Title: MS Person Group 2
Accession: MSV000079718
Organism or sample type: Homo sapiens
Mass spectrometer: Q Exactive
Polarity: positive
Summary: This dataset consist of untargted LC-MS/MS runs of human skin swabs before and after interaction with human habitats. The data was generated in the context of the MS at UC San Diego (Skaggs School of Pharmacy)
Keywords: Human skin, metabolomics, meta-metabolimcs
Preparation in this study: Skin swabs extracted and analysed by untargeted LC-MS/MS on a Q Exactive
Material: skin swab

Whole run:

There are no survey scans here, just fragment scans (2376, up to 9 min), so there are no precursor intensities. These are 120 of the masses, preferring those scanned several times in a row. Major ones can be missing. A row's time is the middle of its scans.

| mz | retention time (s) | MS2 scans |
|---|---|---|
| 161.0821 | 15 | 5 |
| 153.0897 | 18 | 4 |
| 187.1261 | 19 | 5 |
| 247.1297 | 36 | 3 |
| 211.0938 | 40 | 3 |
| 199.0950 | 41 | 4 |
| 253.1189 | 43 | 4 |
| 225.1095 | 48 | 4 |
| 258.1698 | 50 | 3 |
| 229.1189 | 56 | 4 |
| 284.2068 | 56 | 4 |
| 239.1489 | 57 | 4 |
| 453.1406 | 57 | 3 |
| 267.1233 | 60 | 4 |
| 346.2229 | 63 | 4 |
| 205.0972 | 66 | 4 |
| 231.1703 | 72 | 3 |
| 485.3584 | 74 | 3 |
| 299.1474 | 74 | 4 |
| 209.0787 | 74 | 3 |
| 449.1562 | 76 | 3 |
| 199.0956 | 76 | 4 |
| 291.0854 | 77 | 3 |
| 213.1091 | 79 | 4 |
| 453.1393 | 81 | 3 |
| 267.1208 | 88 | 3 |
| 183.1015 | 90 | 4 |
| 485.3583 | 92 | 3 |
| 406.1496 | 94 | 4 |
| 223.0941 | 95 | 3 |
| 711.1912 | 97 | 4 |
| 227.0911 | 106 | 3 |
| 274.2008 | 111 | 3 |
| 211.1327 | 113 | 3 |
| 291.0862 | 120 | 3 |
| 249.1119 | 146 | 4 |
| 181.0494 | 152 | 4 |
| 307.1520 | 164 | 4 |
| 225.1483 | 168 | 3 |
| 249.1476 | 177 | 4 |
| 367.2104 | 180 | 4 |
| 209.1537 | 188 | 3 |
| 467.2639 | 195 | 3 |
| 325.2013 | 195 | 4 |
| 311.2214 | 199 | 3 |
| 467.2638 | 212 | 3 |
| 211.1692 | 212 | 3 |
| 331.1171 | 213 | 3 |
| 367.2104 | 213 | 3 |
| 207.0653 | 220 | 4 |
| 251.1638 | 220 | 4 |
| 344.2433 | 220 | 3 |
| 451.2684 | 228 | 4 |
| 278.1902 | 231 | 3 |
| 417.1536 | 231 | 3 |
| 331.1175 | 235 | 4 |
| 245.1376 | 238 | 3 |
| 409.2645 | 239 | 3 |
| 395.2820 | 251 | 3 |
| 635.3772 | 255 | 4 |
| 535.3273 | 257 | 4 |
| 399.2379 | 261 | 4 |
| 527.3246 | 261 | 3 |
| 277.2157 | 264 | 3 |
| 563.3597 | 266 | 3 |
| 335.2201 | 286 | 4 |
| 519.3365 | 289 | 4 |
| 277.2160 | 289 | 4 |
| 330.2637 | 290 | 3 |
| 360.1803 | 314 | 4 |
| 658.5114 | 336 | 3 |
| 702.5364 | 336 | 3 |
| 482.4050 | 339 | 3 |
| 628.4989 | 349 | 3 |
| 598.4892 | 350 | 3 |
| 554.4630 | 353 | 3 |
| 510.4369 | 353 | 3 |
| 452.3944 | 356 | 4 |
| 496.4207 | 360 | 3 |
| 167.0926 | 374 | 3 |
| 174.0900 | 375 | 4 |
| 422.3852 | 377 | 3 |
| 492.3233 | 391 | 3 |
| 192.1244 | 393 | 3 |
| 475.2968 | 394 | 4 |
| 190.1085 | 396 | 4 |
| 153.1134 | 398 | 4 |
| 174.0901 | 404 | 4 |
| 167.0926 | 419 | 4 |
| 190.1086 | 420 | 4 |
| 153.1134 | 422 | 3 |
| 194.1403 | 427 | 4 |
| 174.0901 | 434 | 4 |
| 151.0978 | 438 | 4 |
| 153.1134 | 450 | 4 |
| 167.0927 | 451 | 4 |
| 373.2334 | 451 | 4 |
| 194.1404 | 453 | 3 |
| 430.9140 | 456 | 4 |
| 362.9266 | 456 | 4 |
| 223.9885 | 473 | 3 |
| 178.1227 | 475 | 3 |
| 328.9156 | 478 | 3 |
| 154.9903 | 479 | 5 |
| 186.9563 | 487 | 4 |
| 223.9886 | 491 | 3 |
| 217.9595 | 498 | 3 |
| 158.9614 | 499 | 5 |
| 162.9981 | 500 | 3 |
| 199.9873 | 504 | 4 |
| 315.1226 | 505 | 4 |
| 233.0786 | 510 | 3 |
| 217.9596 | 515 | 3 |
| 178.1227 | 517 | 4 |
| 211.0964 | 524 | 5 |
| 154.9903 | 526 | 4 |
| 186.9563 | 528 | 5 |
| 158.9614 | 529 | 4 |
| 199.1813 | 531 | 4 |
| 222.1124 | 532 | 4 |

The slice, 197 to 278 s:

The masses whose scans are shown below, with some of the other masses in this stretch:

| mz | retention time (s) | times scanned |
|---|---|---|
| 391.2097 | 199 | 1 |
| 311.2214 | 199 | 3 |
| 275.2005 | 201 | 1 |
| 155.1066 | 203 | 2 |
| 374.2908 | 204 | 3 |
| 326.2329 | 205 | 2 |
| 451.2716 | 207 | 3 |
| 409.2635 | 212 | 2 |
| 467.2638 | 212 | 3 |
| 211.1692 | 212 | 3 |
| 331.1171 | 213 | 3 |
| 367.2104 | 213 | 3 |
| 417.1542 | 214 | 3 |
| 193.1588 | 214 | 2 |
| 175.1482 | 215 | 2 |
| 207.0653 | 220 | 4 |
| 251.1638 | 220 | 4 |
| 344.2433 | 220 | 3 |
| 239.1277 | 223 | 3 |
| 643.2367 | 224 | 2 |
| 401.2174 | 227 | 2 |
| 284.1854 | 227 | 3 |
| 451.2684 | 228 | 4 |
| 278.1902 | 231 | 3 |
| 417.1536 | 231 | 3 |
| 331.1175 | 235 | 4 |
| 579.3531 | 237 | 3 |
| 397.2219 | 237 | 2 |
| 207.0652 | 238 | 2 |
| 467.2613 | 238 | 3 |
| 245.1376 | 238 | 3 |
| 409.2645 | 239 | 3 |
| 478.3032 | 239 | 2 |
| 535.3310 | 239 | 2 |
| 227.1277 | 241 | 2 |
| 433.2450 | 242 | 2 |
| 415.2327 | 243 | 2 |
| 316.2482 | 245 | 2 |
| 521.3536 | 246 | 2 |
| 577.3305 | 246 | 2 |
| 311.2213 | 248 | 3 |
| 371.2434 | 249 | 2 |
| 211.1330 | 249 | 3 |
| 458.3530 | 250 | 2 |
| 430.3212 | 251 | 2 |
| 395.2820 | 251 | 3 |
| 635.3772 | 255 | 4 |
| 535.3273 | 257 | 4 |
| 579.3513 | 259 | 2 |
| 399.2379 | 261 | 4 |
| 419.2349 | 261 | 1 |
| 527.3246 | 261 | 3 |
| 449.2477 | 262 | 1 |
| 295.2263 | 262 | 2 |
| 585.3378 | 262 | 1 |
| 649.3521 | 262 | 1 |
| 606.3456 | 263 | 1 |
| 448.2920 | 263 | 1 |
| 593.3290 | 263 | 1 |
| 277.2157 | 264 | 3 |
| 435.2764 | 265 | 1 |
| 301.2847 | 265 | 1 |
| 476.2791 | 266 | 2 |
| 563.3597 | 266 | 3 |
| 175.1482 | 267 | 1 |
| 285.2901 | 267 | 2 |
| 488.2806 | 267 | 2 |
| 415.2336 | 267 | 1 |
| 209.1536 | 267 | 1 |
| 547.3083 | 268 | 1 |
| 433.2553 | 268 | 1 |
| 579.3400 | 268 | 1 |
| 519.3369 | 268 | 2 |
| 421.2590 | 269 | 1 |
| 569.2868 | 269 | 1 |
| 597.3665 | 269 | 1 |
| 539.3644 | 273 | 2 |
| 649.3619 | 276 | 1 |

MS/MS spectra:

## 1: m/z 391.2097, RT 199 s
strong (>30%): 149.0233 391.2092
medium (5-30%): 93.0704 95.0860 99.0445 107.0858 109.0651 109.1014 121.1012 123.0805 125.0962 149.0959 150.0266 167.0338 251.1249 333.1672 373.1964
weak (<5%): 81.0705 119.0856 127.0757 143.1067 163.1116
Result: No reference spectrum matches. No confident formula. Small ions: 143.1067 C8H15O2+, 127.0757 C7H11O2+, 119.0856 C9H11+, 109.1014 C8H13+, 109.0651 C7H9O+, 107.0858 C8H11+, 99.0445 C5H7O2+, 95.0860 C7H11+, 93.0704 C7H9+, 81.0705 C6H9+.

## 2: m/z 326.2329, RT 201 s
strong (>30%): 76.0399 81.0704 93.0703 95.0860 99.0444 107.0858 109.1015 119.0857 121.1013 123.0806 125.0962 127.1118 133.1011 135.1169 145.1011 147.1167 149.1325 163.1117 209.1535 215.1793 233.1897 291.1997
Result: A weak lead: FA 16:2;O amide of glycine, C18H31NO4, [M+H]+. (p = 0.51).
Peak assignments: 76.0399: C2H6NO2+; 81.0704: C6H9+; 93.0703: C7H9+; 95.0860: C7H11+; 99.0444: C5H7O2+; 107.0858: C8H11+; 109.1015: C8H13+; 119.0857: C9H11+; 127.1118: C8H15O+; 133.1011: C10H13+; 135.1169: C10H15+; 145.1011: C11H13+; 147.1167: C11H15+; 149.1325: C11H17+; 163.1117: C11H15O+; 209.1535: C13H21O2+; 215.1793: C16H23+; 233.1897: C16H25O+

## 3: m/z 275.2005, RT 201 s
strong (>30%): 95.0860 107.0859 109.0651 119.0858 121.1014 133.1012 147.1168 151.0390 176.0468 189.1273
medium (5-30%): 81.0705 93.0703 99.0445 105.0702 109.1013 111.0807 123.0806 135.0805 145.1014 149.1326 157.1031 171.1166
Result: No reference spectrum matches. No confident formula. Small ions: 171.1166 C13H15+, 149.1326 C11H17+, 147.1168 C11H15+, 145.1014 C11H13+, 133.1012 C10H13+, 119.0858 C9H11+, 111.0807 C7H11O+, 109.1013 C8H13+, 109.0651 C7H9O+, 107.0859 C8H11+, 105.0702 C8H9+, 99.0445 C5H7O2+, 95.0860 C7H11+, 93.0703 C7H9+, 81.0705 C6H9+.

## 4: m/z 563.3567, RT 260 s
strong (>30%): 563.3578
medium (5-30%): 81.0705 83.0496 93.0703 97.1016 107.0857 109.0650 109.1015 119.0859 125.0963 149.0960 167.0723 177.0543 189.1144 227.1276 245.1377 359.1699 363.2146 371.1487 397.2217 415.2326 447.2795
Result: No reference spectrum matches. No confident formula. Small ions: 119.0859 C9H11+, 109.1015 C8H13+, 109.0650 C7H9O+, 107.0857 C8H11+, 97.1016 C7H13+, 93.0703 C7H9+, 83.0496 C5H7O+, 81.0705 C6H9+.

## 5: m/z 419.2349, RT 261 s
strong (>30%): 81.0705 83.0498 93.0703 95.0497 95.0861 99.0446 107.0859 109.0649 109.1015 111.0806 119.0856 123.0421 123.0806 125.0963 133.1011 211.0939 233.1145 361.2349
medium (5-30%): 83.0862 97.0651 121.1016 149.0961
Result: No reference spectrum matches. No confident formula. Small ions: 133.1011 C10H13+, 119.0856 C9H11+, 111.0806 C7H11O+, 109.1015 C8H13+, 109.0649 C7H9O+, 107.0859 C8H11+, 99.0446 C5H7O2+, 97.0651 C6H9O+, 95.0861 C7H11+, 95.0497 C6H7O+, 93.0703 C7H9+, 83.0862 C6H11+, 83.0498 C5H7O+, 81.0705 C6H9+.

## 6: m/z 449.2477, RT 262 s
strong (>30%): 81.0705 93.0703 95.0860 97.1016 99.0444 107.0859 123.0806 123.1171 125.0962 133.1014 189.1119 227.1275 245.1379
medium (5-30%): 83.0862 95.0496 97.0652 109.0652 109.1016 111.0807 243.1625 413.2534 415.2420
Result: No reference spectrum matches. No confident formula. Small ions: 133.1014 C10H13+, 123.1171 C9H15+, 111.0807 C7H11O+, 109.1016 C8H13+, 109.0652 C7H9O+, 107.0859 C8H11+, 99.0444 C5H7O2+, 97.1016 C7H13+, 97.0652 C6H9O+, 95.0860 C7H11+, 95.0496 C6H7O+, 93.0703 C7H9+, 83.0862 C6H11+, 81.0705 C6H9+.

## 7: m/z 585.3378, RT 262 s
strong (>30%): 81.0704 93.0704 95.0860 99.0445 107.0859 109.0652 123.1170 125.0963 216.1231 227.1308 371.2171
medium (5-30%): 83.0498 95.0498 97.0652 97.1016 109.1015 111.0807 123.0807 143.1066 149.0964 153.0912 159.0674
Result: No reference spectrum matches. Formula candidates: C29H49N2O10+, score 0.40. Small ions: 149.0964 C10H13O+, 123.1170 C9H15+, 111.0807 C7H11O+, 109.1015 C8H13+, 109.0652 C7H9O+, 107.0859 C8H11+, 99.0445 C5H7O2+, 97.1016 C7H13+, 97.0652 C6H9O+, 95.0860 C7H11+, 95.0498 C6H7O+, 93.0704 C7H9+, 83.0498 C5H7O+, 81.0704 C6H9+.

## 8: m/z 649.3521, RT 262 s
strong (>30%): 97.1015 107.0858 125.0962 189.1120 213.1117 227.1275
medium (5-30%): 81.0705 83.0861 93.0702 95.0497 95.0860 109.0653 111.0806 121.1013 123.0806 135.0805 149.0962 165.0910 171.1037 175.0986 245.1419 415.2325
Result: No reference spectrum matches. Formula candidates: C34H53N2O8S+, score 0.19. Small ions: 149.0962 C10H13O+, 111.0806 C7H11O+, 109.0653 C7H9O+, 107.0858 C8H11+, 97.1015 C7H13+, 95.0860 C7H11+, 95.0497 C6H7O+, 93.0702 C7H9+, 83.0861 C6H11+, 81.0705 C6H9+.

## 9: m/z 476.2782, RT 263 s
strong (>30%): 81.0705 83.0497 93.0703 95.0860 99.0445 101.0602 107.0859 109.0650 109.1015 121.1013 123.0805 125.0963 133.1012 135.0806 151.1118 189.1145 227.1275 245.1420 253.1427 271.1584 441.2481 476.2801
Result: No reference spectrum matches. Formula candidates: C30H38NO4+, score 0.30. Small ions: 151.1118 C10H15O+, 133.1012 C10H13+, 109.1015 C8H13+, 109.0650 C7H9O+, 107.0859 C8H11+, 101.0602 C5H9O2+, 99.0445 C5H7O2+, 95.0860 C7H11+, 93.0703 C7H9+, 83.0497 C5H7O+, 81.0705 C6H9+.

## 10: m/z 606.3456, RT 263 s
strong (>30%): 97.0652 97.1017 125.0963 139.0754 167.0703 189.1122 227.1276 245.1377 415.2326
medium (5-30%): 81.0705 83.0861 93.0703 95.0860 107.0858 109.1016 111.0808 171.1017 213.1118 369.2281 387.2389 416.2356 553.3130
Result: Best ion formula, uncertain: C29H52NO12+.
Peak assignments: 81.0705: C6H9+; 83.0861: C6H11+; 93.0703: C7H9+; 95.0860: C7H11+; 97.0652: C6H9O+; 97.1017: C7H13+; 107.0858: C8H11+; 109.1016: C8H13+; 111.0808: C7H11O+; 139.0754: C8H11O2+; 167.0703: C9H11O3+; 171.1017: C9H15O3+; 189.1122: C9H17O4+; 213.1118: C11H17O4+; 227.1276: C12H19O4+; 245.1377: C12H21O5+; 369.2281: C20H33O6+; 387.2389: C20H35O7+; 415.2326: C21H35O8+

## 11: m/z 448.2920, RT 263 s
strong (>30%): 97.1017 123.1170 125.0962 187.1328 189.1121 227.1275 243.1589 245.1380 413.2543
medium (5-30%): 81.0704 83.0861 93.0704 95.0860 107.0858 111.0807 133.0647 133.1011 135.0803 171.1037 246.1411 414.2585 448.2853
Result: Best ion formula, uncertain: C22H42NO8+.
Peak assignments: 81.0704: C6H9+; 83.0861: C6H11+; 93.0704: C7H9+; 95.0860: C7H11+; 97.1017: C7H13+; 107.0858: C8H11+; 111.0807: C7H11O+; 123.1170: C9H15+; 133.0647: C9H9O+; 133.1011: C10H13+; 171.1037: C12H13N+•; 187.1328: C10H19O3+; 189.1121: C9H17O4+; 227.1275: C12H19O4+; 243.1589: C13H23O4+; 245.1380: C12H21O5+; 413.2543: C22H37O7+

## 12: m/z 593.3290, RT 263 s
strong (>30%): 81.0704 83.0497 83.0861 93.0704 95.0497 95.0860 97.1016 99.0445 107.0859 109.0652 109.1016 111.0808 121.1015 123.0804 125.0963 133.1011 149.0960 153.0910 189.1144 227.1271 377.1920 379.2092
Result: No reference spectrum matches. Formula candidates: C30H50NaO10+, score 0.09. Small ions: 133.1011 C10H13+, 111.0808 C7H11O+, 109.1016 C8H13+, 109.0652 C7H9O+, 107.0859 C8H11+, 99.0445 C5H7O2+, 97.1016 C7H13+, 95.0860 C7H11+, 95.0497 C6H7O+, 93.0704 C7H9+, 83.0861 C6H11+, 83.0497 C5H7O+, 81.0704 C6H9+.

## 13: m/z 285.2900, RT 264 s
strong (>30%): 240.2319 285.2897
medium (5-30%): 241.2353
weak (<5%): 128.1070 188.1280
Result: [M+H]+ of C17H36N2O; probably N-[3-(Dimethylamino)propyl]dodecanamide, CCCCCCCCCCCC(=O)NCCCN(C)C or a near isomer. (p = 0.90). Class: Fatty Acyls.
Peak assignments: 240.2319: C15H30NO+; 285.2897: C17H37N2O+ precursor

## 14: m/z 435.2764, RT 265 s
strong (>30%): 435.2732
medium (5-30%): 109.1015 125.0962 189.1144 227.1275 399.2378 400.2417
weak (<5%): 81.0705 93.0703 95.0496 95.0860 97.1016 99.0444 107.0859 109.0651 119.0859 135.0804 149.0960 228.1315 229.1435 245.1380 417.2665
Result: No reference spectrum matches. No confident formula. Precursor loses H2O to 417.2665. Small ions: 119.0859 C9H11+, 109.1015 C8H13+, 109.0651 C7H9O+, 107.0859 C8H11+, 99.0444 C5H7O2+, 97.1016 C7H13+, 95.0860 C7H11+, 95.0496 C6H7O+, 93.0703 C7H9+, 81.0705 C6H9+.

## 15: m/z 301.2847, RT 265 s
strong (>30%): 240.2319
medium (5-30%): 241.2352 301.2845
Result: [M+H]+ of C17H36N2O2; probably lauramidopropyl dimethylamine oxide, CCCCCCCCCCCC(=O)NCCC[N+](C)(C)[O-] or a near isomer. (p = 0.76). Class: Fatty Acyls.
Peak assignments: 240.2319: C15H30NO+; 301.2845: C17H37N2O2+ precursor

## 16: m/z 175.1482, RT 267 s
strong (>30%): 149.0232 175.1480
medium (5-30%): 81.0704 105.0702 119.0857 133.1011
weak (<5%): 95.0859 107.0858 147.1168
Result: Ion formula C13H19+; adduct and structure open. Another ion of the same compound would help confirm this. Much of the strong signal is not assigned to this ion.

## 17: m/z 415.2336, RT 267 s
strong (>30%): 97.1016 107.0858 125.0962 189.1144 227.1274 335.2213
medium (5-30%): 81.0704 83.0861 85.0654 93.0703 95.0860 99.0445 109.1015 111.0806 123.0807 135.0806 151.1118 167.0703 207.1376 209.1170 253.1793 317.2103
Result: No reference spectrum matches. Formula candidates: C21H35O8+, score 0.48; C22H31N4O4+, score 0.26. Small ions: 151.1118 C10H15O+, 111.0806 C7H11O+, 109.1015 C8H13+, 107.0858 C8H11+, 99.0445 C5H7O2+, 97.1016 C7H13+, 95.0860 C7H11+, 93.0703 C7H9+, 85.0654 C5H9O+, 83.0861 C6H11+, 81.0704 C6H9+.

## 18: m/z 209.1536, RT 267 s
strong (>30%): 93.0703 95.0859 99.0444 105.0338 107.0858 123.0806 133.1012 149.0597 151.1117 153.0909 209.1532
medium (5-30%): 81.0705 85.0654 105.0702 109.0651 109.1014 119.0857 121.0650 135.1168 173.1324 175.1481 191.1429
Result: C13H21O2+; most likely C13H20O2 as [M+H]+. No structure assigned. (p = 0.84).
Peak assignments: 81.0705: C6H9+; 85.0654: C5H9O+; 93.0703: C7H9+; 95.0859: C7H11+; 99.0444: C5H7O2+; 105.0338: C7H5O+; 105.0702: C8H9+; 107.0858: C8H11+; 109.0651: C7H9O+; 109.1014: C8H13+; 119.0857: C9H11+; 121.0650: C8H9O+; 133.1012: C10H13+; 135.1168: C10H15+; 151.1117: C10H15O+; 153.0909: C9H13O2+; 173.1324: C13H17+; 191.1429: C13H19O+; 209.1532: C13H21O2+ precursor
Candidates for C13H20O2 [M+H]+, with the chance of each: 5% CC(=O)C=CC12OC1(C)CCCC2(C)C; 5% hydroxy-beta-ionone, CC(=O)C=CC1=C(C)CC(O)CC1(C)C; 90% something else

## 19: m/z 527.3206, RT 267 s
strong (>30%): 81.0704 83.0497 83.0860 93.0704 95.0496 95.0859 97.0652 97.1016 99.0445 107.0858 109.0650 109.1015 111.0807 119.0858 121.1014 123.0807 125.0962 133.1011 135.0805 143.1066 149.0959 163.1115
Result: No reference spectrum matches. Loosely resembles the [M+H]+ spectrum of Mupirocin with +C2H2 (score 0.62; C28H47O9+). Formula candidates: C28H47O9+, score 0.78. Under C28H47O9+: assigned product ions: 163.1115 C11H15O+, 149.0959 C10H13O+, 143.1066 C8H15O2+, 133.1011 C10H13+, 119.0858 C9H11+, 111.0807 C7H11O+, 109.1015 C8H13+, 109.0650 C7H9O+, 107.0858 C8H11+, 99.0445 C5H7O2+, 97.1016 C7H13+, 97.0652 C6H9O+, 95.0859 C7H11+, 95.0496 C6H7O+, 93.0704 C7H9+, 83.0860 C6H11+, 83.0497 C5H7O+, 81.0704 C6H9+.

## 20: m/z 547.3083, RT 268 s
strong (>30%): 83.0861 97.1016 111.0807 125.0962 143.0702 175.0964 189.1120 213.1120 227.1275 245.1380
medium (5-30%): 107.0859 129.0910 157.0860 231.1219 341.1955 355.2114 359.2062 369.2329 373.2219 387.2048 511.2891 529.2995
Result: Best ion formula, uncertain: C27H47O11+.
Peak assignments: 83.0861: C6H11+; 97.1016: C7H13+; 107.0859: C8H11+; 111.0807: C7H11O+; 129.0910: C7H13O2+; 143.0702: C7H11O3+; 157.0860: C8H13O3+; 175.0964: C8H15O4+; 189.1120: C9H17O4+; 213.1120: C11H17O4+; 227.1275: C12H19O4+; 231.1219: C11H19O5+; 245.1380: C12H21O5+; 341.1955: C18H29O6+; 355.2114: C19H31O6+; 359.2062: C18H31O7+; 373.2219: C19H33O7+; 511.2891: C27H43O9+; 529.2995: C27H45O10+

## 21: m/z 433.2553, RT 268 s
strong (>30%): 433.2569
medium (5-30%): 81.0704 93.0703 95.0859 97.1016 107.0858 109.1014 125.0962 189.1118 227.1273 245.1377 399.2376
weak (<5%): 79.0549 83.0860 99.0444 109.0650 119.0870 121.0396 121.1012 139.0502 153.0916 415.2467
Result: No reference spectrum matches. Formula candidates: C21H33N6O4+, score 0.36; C20H37N2O8+, score 0.25. Precursor loses H2O to 415.2467. Small ions: 153.0916 C9H13O2+, 139.0502 C6H7N2O2+, 109.1014 C8H13+, 109.0650 C7H9O+, 107.0858 C8H11+, 99.0444 C5H7O2+, 97.1016 C7H13+, 95.0859 C7H11+, 93.0703 C7H9+, 83.0860 C6H11+, 81.0704 C6H9+, 79.0549 C6H7+.

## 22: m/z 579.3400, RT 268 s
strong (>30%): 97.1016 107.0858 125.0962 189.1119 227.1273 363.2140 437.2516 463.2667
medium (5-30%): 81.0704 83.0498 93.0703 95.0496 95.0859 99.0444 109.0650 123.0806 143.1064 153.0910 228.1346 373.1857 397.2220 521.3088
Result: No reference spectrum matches. No confident formula. Small ions: 109.0650 C7H9O+, 107.0858 C8H11+, 99.0444 C5H7O2+, 97.1016 C7H13+, 95.0859 C7H11+, 95.0496 C6H7O+, 93.0703 C7H9+, 83.0498 C5H7O+, 81.0704 C6H9+.

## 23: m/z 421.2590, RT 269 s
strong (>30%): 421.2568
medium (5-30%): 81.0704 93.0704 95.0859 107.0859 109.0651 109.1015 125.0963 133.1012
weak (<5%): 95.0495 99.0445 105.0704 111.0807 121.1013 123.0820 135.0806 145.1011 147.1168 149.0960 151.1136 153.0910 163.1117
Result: Best ion formula, uncertain: C24H37O6+. This scan alone may not settle the call. (p = 0.88).
Peak assignments: 81.0704: C6H9+; 93.0704: C7H9+; 95.0495: C6H7O+; 95.0859: C7H11+; 99.0445: C5H7O2+; 105.0704: C8H9+; 107.0859: C8H11+; 109.0651: C7H9O+; 109.1015: C8H13+; 111.0807: C7H11O+; 133.1012: C10H13+; 145.1011: C11H13+; 147.1168: C11H15+; 149.0960: C10H13O+; 153.0910: C9H13O2+; 163.1117: C11H15O+; 421.2568: C24H37O6+ precursor

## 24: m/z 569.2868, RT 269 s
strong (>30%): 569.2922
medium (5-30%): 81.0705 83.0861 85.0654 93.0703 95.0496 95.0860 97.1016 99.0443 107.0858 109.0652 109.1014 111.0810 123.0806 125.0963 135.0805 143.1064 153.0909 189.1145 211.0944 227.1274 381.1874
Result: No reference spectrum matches. No confident formula. Small ions: 111.0810 C7H11O+, 109.1014 C8H13+, 109.0652 C7H9O+, 107.0858 C8H11+, 99.0443 C5H7O2+, 97.1016 C7H13+, 95.0860 C7H11+, 95.0496 C6H7O+, 93.0703 C7H9+, 85.0654 C5H9O+, 83.0861 C6H11+, 81.0705 C6H9+.

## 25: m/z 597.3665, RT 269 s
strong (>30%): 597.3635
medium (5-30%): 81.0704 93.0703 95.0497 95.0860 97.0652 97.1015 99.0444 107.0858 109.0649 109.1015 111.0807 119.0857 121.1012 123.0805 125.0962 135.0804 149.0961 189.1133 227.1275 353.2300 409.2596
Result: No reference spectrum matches. No confident formula. Small ions: 119.0857 C9H11+, 111.0807 C7H11O+, 109.1015 C8H13+, 109.0649 C7H9O+, 107.0858 C8H11+, 99.0444 C5H7O2+, 97.1015 C7H13+, 97.0652 C6H9O+, 95.0860 C7H11+, 95.0497 C6H7O+, 93.0703 C7H9+, 81.0704 C6H9+.

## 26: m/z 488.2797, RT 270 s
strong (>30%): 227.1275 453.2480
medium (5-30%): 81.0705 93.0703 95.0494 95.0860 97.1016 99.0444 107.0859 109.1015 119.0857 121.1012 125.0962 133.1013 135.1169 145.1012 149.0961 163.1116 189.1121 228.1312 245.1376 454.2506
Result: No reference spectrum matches. No confident formula. Small ions: 149.0961 C10H13O+, 145.1012 C11H13+, 135.1169 C10H15+, 133.1013 C10H13+, 119.0857 C9H11+, 109.1015 C8H13+, 107.0859 C8H11+, 99.0444 C5H7O2+, 97.1016 C7H13+, 95.0860 C7H11+, 95.0494 C6H7O+, 93.0703 C7H9+, 81.0705 C6H9+.

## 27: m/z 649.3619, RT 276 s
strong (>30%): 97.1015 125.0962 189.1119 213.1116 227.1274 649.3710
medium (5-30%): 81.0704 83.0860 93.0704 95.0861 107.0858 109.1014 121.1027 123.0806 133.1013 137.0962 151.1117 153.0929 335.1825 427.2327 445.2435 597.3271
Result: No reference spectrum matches. No confident formula. Small ions: 137.0962 C9H13O+, 133.1013 C10H13+, 109.1014 C8H13+, 107.0858 C8H11+, 97.1015 C7H13+, 95.0861 C7H11+, 93.0704 C7H9+, 83.0860 C6H11+, 81.0704 C6H9+.

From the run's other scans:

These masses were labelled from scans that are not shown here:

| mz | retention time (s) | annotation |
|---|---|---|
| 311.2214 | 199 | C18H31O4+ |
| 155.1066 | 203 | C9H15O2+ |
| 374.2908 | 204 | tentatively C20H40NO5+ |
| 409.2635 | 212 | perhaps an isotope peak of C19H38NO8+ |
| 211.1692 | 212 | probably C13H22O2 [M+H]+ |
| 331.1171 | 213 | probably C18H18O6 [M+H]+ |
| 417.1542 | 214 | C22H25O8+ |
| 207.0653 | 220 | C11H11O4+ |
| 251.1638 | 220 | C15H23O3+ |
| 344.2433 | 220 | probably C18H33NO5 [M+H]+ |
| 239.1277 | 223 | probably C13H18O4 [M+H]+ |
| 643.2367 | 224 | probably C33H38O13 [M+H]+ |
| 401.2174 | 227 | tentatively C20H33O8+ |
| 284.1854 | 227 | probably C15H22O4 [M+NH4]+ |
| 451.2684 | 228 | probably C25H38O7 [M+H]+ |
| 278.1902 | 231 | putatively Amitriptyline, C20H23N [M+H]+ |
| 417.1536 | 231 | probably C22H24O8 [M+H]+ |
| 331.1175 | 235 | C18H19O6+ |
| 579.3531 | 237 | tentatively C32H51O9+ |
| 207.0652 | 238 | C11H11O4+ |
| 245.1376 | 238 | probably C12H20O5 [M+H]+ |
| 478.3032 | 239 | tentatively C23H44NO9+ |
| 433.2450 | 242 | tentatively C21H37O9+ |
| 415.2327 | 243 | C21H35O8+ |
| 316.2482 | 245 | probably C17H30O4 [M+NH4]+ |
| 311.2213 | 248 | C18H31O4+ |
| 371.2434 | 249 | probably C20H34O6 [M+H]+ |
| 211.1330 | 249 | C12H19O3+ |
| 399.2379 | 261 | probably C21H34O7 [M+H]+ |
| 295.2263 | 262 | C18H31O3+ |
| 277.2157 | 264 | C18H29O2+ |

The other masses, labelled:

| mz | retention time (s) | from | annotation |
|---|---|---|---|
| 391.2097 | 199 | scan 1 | not assigned |
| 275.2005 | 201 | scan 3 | not assigned |
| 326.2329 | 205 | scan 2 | tentatively FA 16:2;O amide of glycine, C18H31NO4 [M+H]+ |
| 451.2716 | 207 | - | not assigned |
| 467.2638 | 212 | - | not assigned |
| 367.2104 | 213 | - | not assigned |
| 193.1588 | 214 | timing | probably [M+H-H2O]+ of the molecule that gives 211.1692 (C13H22O2) |
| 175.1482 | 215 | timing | probably [M+H-2H2O]+ of the molecule that gives 211.1692 (C13H22O2) |
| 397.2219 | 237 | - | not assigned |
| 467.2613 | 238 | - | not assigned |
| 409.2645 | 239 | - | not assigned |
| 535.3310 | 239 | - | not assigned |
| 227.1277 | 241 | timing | probably [M+H-H2O]+ of the molecule that gives 245.1376 (C12H20O5) |
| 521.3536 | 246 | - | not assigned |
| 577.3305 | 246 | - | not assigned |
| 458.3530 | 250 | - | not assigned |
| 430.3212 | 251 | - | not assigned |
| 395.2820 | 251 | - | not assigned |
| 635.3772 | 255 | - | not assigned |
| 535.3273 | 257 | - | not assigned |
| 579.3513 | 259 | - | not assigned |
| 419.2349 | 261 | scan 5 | not assigned |
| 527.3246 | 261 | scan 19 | not assigned |
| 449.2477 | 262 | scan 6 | not assigned |
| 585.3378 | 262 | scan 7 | not assigned |
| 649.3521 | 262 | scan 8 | not assigned |
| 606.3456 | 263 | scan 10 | tentatively C29H52NO12+ |
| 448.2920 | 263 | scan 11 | tentatively C22H42NO8+ |
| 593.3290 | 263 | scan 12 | not assigned |
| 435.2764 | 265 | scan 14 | not assigned |
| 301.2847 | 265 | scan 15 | likely lauramidopropyl dimethylamine oxide or an isomer, C17H36N2O2 [M+H]+, usually a lab contaminant |
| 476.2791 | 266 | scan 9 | not assigned |
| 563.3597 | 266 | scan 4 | not assigned |
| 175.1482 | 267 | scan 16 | probably C13H19+ (the spectrum may be mixed) |
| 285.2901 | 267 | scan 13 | likely N-[3-(Dimethylamino)propyl]dodecanamide or an isomer, C17H36N2O [M+H]+, usually a lab contaminant |
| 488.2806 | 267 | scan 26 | not assigned |
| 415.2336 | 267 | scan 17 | not assigned |
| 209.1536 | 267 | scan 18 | probably C13H20O2 [M+H]+ |
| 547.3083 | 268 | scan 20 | tentatively C27H47O11+ |
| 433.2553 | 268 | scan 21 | not assigned |
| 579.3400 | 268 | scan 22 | not assigned |
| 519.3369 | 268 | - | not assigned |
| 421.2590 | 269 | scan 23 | tentatively C24H37O6+ |
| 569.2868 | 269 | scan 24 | not assigned |
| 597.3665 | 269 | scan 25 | not assigned |
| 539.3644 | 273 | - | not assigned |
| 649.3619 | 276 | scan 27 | not assigned |

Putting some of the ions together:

- At 212 s, 3 masses probably come from one molecule, C13H22O2: 211.1692 [M+H]+, 193.1588 [M+H-H2O]+ and 175.1482 [M+H-2H2O]+.
- At 238 s, 2 masses probably come from one molecule, C12H20O5: 245.1376 [M+H]+ and 227.1277 [M+H-H2O]+.